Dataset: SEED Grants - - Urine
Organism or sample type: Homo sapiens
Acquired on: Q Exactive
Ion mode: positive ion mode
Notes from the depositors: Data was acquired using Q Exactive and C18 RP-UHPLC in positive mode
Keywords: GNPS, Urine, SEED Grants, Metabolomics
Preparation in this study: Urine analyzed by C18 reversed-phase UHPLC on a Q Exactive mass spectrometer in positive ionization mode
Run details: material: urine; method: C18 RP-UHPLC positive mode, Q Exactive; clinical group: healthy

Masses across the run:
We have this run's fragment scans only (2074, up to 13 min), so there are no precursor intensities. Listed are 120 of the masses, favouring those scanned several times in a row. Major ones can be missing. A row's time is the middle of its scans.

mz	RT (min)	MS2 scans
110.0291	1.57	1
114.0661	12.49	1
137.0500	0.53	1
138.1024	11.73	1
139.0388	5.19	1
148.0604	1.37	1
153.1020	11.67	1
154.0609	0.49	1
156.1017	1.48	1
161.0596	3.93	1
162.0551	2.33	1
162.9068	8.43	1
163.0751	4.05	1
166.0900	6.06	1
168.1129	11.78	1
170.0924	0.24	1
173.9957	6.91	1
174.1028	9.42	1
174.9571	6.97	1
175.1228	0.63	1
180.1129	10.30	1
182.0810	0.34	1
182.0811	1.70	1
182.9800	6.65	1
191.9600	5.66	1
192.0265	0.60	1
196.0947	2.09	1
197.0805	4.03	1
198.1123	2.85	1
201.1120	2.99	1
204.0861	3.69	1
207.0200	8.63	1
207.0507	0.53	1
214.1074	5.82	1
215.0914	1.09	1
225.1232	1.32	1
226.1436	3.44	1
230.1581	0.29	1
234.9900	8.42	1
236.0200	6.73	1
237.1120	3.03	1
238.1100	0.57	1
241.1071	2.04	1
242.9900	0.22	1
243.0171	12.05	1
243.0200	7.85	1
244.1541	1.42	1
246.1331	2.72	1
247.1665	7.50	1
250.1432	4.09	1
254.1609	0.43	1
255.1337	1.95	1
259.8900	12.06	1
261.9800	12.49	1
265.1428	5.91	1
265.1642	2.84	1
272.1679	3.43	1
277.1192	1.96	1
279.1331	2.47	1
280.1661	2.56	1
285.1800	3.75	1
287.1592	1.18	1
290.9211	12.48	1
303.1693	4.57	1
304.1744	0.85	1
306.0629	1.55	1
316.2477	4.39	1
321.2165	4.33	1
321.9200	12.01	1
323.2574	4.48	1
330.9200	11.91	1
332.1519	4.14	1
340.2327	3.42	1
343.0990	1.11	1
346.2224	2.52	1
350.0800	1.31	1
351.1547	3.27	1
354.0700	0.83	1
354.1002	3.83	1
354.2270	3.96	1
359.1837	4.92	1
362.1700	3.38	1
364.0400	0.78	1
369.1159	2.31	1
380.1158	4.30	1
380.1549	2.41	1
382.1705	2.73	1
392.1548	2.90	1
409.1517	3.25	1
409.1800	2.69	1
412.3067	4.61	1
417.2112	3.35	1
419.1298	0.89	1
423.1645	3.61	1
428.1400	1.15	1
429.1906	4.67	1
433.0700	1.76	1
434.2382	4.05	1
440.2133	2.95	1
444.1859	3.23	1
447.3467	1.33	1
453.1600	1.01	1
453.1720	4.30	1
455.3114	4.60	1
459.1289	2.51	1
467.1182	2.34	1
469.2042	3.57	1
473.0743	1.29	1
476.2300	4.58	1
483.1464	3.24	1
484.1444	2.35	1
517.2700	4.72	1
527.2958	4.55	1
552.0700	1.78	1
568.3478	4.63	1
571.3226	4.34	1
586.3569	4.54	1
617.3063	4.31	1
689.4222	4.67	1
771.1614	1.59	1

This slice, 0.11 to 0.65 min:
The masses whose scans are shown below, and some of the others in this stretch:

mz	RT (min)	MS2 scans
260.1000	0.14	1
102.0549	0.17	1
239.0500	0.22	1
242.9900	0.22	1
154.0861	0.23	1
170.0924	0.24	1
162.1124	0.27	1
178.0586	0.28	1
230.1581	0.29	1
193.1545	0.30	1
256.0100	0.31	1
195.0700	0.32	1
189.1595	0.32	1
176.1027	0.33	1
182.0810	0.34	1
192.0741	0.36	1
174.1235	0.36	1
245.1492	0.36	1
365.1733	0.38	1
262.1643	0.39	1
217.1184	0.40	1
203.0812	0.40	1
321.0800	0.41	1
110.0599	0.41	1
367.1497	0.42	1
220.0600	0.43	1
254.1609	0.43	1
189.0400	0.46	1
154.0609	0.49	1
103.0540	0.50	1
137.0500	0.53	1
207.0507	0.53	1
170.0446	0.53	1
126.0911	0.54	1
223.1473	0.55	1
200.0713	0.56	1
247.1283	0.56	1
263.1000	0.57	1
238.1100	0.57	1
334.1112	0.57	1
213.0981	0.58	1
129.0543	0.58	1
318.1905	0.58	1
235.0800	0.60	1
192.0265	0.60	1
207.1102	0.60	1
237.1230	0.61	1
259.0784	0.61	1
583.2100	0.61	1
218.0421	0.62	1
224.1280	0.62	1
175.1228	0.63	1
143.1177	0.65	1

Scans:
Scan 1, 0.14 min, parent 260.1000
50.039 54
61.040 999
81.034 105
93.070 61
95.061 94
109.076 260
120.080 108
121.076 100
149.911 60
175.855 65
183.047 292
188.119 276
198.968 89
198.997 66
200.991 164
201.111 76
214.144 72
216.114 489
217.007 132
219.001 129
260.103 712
Fragments with one fitting formula: 121.076 C7H9N2+, 120.080 C8H10N+, 109.076 C6H9N2+, 95.061 C5H7N2+, 93.070 C7H9+, 81.034 C5H5O+.

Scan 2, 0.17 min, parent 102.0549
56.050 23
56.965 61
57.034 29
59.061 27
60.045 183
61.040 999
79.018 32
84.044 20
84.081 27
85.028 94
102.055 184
Likely formula C4H7NO2 ([M+H]+, ion C4H8NO2+). Some main peaks are unassigned, so the spectrum may be mixed.

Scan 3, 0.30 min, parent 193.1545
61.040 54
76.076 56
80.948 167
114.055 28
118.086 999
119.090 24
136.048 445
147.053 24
Tentative composition C8H21N2O3+. This ion alone may not settle the call. Confidence 0.69.
Peaks:
  m/z 76.076 C3H10NO+
  m/z 118.086 C5H12NO2+

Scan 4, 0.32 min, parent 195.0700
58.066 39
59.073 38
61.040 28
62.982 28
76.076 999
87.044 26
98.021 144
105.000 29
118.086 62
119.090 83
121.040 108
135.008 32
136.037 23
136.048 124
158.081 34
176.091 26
Not annotated.

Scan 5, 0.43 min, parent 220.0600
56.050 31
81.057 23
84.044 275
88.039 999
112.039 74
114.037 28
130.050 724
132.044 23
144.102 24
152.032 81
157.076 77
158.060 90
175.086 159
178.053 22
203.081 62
Tentative composition C11H10NO4+. Confidence 0.61.
Peaks:
  m/z 84.044 C4H6NO+
  m/z 88.039 C3H6NO2+
  m/z 112.039 C5H6NO2+
  m/z 158.060 C10H8NO+

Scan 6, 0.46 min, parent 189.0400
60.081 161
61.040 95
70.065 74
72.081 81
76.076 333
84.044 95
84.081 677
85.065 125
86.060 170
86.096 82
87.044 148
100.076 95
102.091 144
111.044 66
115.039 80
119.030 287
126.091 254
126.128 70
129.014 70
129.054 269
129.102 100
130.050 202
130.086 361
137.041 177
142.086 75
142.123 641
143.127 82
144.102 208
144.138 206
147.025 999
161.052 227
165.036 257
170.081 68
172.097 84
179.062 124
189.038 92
Fragments with one fitting formula: 129.054 C6H9O3+, 115.039 C5H7O3+, 111.044 C6H7O2+, 87.044 C4H7O2+, 85.065 C5H9O+, 84.044 C4H6NO+.

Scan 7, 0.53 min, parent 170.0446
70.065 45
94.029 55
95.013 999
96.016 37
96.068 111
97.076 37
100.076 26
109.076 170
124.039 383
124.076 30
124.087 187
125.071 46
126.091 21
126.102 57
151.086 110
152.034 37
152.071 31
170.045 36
Tentatively N-(2-furoyl)glycine, O=C(O)CNC(=O)c1ccco1 (C7H7NO4, [M+H]+). A better scan would help confirm this. Confidence 0.55.
Peaks:
  m/z 70.065 C4H8N+
  m/z 94.029 C5H4NO+
  m/z 95.013 C5H3O2+
  m/z 124.039 C6H6NO2+
  m/z 170.045 precursor
Possible structures for C7H7NO4 [M+H]+ (probability):
  N-(2-furoyl)glycine, O=C(O)CNC(=O)c1ccco1 (0.55)
  other (0.45)

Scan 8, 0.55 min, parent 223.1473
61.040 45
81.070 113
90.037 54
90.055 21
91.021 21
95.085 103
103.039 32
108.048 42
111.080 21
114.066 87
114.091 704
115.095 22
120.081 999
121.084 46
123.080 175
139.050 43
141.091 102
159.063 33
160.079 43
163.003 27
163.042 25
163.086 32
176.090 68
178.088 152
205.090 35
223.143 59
Formula candidates: C9H23N2O2S+, score 0.57. Top candidate: [M+H]+ of C9H22N2O2S. If C9H23N2O2S+: assigned product ions: 160.079 C7H14NOS+, 120.081 C8H10N+, 114.091 C6H12NO+, 108.048 C3H10NOS+, 95.085 C7H11+, 90.037 C3H8NS+, 81.070 C6H9+.

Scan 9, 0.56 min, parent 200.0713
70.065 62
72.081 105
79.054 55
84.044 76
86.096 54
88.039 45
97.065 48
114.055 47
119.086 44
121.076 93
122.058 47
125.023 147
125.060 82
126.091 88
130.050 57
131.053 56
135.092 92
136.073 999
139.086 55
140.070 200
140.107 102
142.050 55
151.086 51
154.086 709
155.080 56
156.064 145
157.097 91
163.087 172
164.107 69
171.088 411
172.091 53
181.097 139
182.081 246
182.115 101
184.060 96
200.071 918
Tentative composition C7H15NNaO2S+. This ion alone may not settle the call.

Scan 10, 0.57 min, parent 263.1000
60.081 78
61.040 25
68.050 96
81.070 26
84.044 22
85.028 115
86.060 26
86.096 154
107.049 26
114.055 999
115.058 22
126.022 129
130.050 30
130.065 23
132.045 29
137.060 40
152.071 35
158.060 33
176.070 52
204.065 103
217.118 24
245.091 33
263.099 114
Formula candidates: C11H16N2NaO4+, score 0.13. Fragments with one fitting formula: 114.055 C5H8NO2+, 86.096 C5H12N+, 85.028 C4H5O2+, 68.050 C4H6N+, 60.081 C3H10N+.

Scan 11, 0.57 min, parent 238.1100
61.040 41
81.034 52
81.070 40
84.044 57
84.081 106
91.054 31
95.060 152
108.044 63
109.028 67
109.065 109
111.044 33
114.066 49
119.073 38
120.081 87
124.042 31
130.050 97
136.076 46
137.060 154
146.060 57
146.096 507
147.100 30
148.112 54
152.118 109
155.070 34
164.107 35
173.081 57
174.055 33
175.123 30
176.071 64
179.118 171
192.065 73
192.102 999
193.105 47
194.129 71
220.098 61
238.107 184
Fragments with one fitting formula: 152.118 C8H14N3+, 148.112 C10H14N+, 146.096 C10H12N+, 120.081 C8H10N+, 95.060 C5H7N2+, 84.081 C5H10N+.

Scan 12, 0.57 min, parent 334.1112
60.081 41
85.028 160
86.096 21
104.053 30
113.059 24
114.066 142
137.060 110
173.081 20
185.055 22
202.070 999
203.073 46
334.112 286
Likely formula C12H17N5O5 ([M+Na]+, ion C12H17N5NaO5+). Confidence 0.75.
Peaks:
  m/z 60.081 C3H10N+
  m/z 85.028 C4H5O2+
  m/z 114.066 C4H8N3O+
  m/z 137.060 C8H9O2+
  m/z 202.070 C7H9N5NaO+
  m/z 334.112 precursor
Possible structures for C12H17N5O5 [M+Na]+ (probability):
  N2,N2-Dimethylguanosine, CN(C)c1nc2c(ncn2C2OC(CO)C(O)C2O)c(=O)[nH]1 (0.23)
  other (0.77)

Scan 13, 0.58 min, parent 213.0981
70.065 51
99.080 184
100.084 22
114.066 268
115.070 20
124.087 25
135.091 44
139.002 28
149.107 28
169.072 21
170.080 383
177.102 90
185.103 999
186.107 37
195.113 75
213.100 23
Tentatively CN(C=O)c1c(N)n(C)c(=O)n(C)c1=O (C8H12N4O3, [M+H]+). Confidence 0.67. Likely class: Diazines. A better scan would help confirm this.
Peaks:
  m/z 70.065 C4H8N+
  m/z 99.080 C6H11O+
  m/z 114.066 C4H8N3O+
  m/z 170.080 C6H10N4O2+•
  m/z 185.103 C7H13N4O2+
  m/z 213.100 precursor
Possible structures for C8H12N4O3 [M+H]+ (probability):
  CN(C=O)c1c(N)n(C)c(=O)n(C)c1=O (0.67)
  other (0.33)

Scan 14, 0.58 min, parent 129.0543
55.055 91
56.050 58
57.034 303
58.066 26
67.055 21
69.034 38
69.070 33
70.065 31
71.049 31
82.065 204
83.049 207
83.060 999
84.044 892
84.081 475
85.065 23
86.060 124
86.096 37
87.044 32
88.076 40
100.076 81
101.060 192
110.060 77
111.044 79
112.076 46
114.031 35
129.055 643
Mass differences fit CO to 101.060, CH2O2 to 83.049. Fragments with one fitting formula: 111.044 C6H7O2+, 101.060 C5H9O2+, 84.044 C4H6NO+, 83.060 C4H7N2+, 83.049 C5H7O+, 57.034 C3H5O+, 56.050 C3H6N+, 55.055 C4H7+.

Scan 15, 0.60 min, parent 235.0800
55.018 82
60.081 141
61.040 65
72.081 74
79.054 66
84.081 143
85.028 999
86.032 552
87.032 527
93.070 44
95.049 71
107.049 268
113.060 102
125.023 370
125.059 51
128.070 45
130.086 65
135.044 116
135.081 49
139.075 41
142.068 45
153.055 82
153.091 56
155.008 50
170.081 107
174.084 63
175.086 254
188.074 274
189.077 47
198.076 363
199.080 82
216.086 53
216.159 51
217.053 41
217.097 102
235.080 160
Elutes with scan 13, and together they fit one molecule, C8H12N4O3, as [M+H]+ there and [M+Na]+ here. Tentatively CN(C=O)c1c(N)n(C)c(=O)n(C)c1=O (C8H12N4O3, [M+Na]+). This ion alone may not settle the call. Confidence 0.58.
Peaks:
  m/z 55.018 C3H3O+
  m/z 60.081 C3H10N+
  m/z 72.081 C4H10N+
  m/z 79.054 C6H7+
  m/z 84.081 C5H10N+
  m/z 85.028 C4H5O2+
  m/z 95.049 C6H7O+
  m/z 113.060 C6H9O2+
  m/z 125.023 C6H5O3+
  m/z 128.070 C6H10NO2+
  m/z 130.086 C6H12NO2+
  m/z 235.080 precursor

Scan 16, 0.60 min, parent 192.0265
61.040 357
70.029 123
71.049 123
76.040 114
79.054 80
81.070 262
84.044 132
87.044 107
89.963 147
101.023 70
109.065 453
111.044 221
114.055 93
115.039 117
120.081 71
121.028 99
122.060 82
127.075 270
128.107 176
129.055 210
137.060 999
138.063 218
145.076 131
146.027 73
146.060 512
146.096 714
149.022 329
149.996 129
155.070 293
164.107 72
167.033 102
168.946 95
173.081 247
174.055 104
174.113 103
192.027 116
Appears at about the same time as scan 7, and together they fit one molecule, C7H7NO4, as [M+H]+ there and [M+Na]+ here. That would make the ion C7H7NNaO4+.

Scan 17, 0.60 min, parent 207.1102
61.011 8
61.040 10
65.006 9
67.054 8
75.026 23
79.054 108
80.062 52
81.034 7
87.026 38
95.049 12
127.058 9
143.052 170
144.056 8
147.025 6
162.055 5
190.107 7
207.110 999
The ion is C9H16N2NaO2+. This ion alone may not settle the call.

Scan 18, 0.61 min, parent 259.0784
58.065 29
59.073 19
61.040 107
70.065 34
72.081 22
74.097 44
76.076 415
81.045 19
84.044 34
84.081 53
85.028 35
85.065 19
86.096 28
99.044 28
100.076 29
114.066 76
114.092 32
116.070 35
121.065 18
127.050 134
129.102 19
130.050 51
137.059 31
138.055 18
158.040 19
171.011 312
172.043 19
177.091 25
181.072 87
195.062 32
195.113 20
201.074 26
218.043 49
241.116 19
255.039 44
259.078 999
Fragments with one fitting formula: 130.050 C5H8NO3+, 127.050 C5H7N2O2+, 116.070 C5H10NO2+, 114.066 C4H8N3O+, 100.076 C5H10NO+, 99.044 C5H7O2+, 85.028 C4H5O2+, 84.081 C5H10N+, 84.044 C4H6NO+, 76.076 C3H10NO+, 72.081 C4H10N+, 58.065 C3H8N+.

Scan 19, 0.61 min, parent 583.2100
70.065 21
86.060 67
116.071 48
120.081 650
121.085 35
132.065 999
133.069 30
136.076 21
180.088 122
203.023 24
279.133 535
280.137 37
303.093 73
Fragments with one fitting formula: 132.065 C5H10NO3+, 120.081 C8H10N+, 86.060 C4H8NO+.

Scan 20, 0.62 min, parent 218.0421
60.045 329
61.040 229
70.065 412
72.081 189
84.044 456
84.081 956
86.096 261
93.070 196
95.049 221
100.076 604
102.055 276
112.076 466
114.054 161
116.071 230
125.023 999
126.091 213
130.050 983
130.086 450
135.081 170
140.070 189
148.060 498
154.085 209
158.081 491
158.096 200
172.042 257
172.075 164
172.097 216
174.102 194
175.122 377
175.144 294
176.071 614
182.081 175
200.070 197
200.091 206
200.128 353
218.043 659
Formula candidates: C6H13KNO5+, score 0.08. Fragments with one fitting formula: 130.050 C5H8NO3+, 125.023 C6H5O3+, 114.054 C5H8NO2+, 95.049 C6H7O+, 93.070 C7H9+, 84.044 C4H6NO+, 60.045 C2H6NO+.

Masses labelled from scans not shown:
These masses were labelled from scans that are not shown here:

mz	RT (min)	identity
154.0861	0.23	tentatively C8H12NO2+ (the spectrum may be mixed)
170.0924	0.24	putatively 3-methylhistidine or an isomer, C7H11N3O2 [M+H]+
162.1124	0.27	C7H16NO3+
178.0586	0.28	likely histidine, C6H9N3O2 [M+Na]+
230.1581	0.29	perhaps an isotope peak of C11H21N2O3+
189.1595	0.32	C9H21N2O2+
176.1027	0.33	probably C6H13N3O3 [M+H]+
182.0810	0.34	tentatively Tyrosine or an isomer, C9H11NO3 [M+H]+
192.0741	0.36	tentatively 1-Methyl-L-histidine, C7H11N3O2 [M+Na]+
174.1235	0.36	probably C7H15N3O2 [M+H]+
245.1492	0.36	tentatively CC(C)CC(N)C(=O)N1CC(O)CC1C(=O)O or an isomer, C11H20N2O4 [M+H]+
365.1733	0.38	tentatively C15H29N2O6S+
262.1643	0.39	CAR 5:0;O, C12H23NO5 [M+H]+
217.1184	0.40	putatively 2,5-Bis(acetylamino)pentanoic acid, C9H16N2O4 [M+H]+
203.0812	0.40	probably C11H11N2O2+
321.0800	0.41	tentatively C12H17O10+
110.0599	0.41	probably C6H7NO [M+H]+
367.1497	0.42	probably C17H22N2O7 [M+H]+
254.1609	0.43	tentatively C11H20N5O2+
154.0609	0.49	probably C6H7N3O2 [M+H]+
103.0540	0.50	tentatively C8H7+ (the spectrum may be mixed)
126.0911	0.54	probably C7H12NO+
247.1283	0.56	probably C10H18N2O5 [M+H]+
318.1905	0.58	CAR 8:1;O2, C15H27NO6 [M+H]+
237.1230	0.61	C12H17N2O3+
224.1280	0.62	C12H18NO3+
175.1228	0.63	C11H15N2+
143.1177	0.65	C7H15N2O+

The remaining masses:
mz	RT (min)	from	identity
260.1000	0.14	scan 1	unassigned
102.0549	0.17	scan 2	probably C4H7NO2 [M+H]+ (the spectrum may be mixed)
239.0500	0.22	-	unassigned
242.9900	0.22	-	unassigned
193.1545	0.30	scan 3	tentatively C8H21N2O3+
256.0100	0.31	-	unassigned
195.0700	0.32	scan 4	unassigned
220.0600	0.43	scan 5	tentatively C11H10NO4+
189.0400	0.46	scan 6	unassigned
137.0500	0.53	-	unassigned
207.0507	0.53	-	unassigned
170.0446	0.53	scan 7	tentatively N-(2-furoyl)glycine, C7H7NO4 [M+H]+
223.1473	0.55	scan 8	unassigned
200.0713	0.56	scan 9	tentatively C7H15NNaO2S+
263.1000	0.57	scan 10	unassigned
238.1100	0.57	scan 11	unassigned
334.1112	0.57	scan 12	probably C12H17N5O5 [M+Na]+
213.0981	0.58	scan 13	tentatively CN(C=O)c1c(N)n(C)c(=O)n(C)c1=O, C8H12N4O3 [M+H]+
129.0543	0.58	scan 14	unassigned
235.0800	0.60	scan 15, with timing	probably [M+Na]+ of the molecule that gives 213.0981 (tentatively CN(C=O)c1c(N)n(C)c(=O)n(C)c1=O)
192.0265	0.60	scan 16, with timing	probably [M+Na]+ of the molecule that gives 170.0446 (tentatively N-(2-furoyl)glycine)
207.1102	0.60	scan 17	probably C9H16N2NaO2+
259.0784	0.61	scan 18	unassigned
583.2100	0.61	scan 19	unassigned
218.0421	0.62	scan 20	unassigned

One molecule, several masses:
- At 0.53 min, 2 masses probably come from one molecule, tentatively N-(2-furoyl)glycine (C7H7NO4): 170.0446 [M+H]+ and 192.0265 [M+Na]+.
- At 0.58 min, 2 masses probably come from one molecule, tentatively CN(C=O)c1c(N)n(C)c(=O)n(C)c1=O (C8H12N4O3): 213.0981 [M+H]+ and 235.0800 [M+Na]+.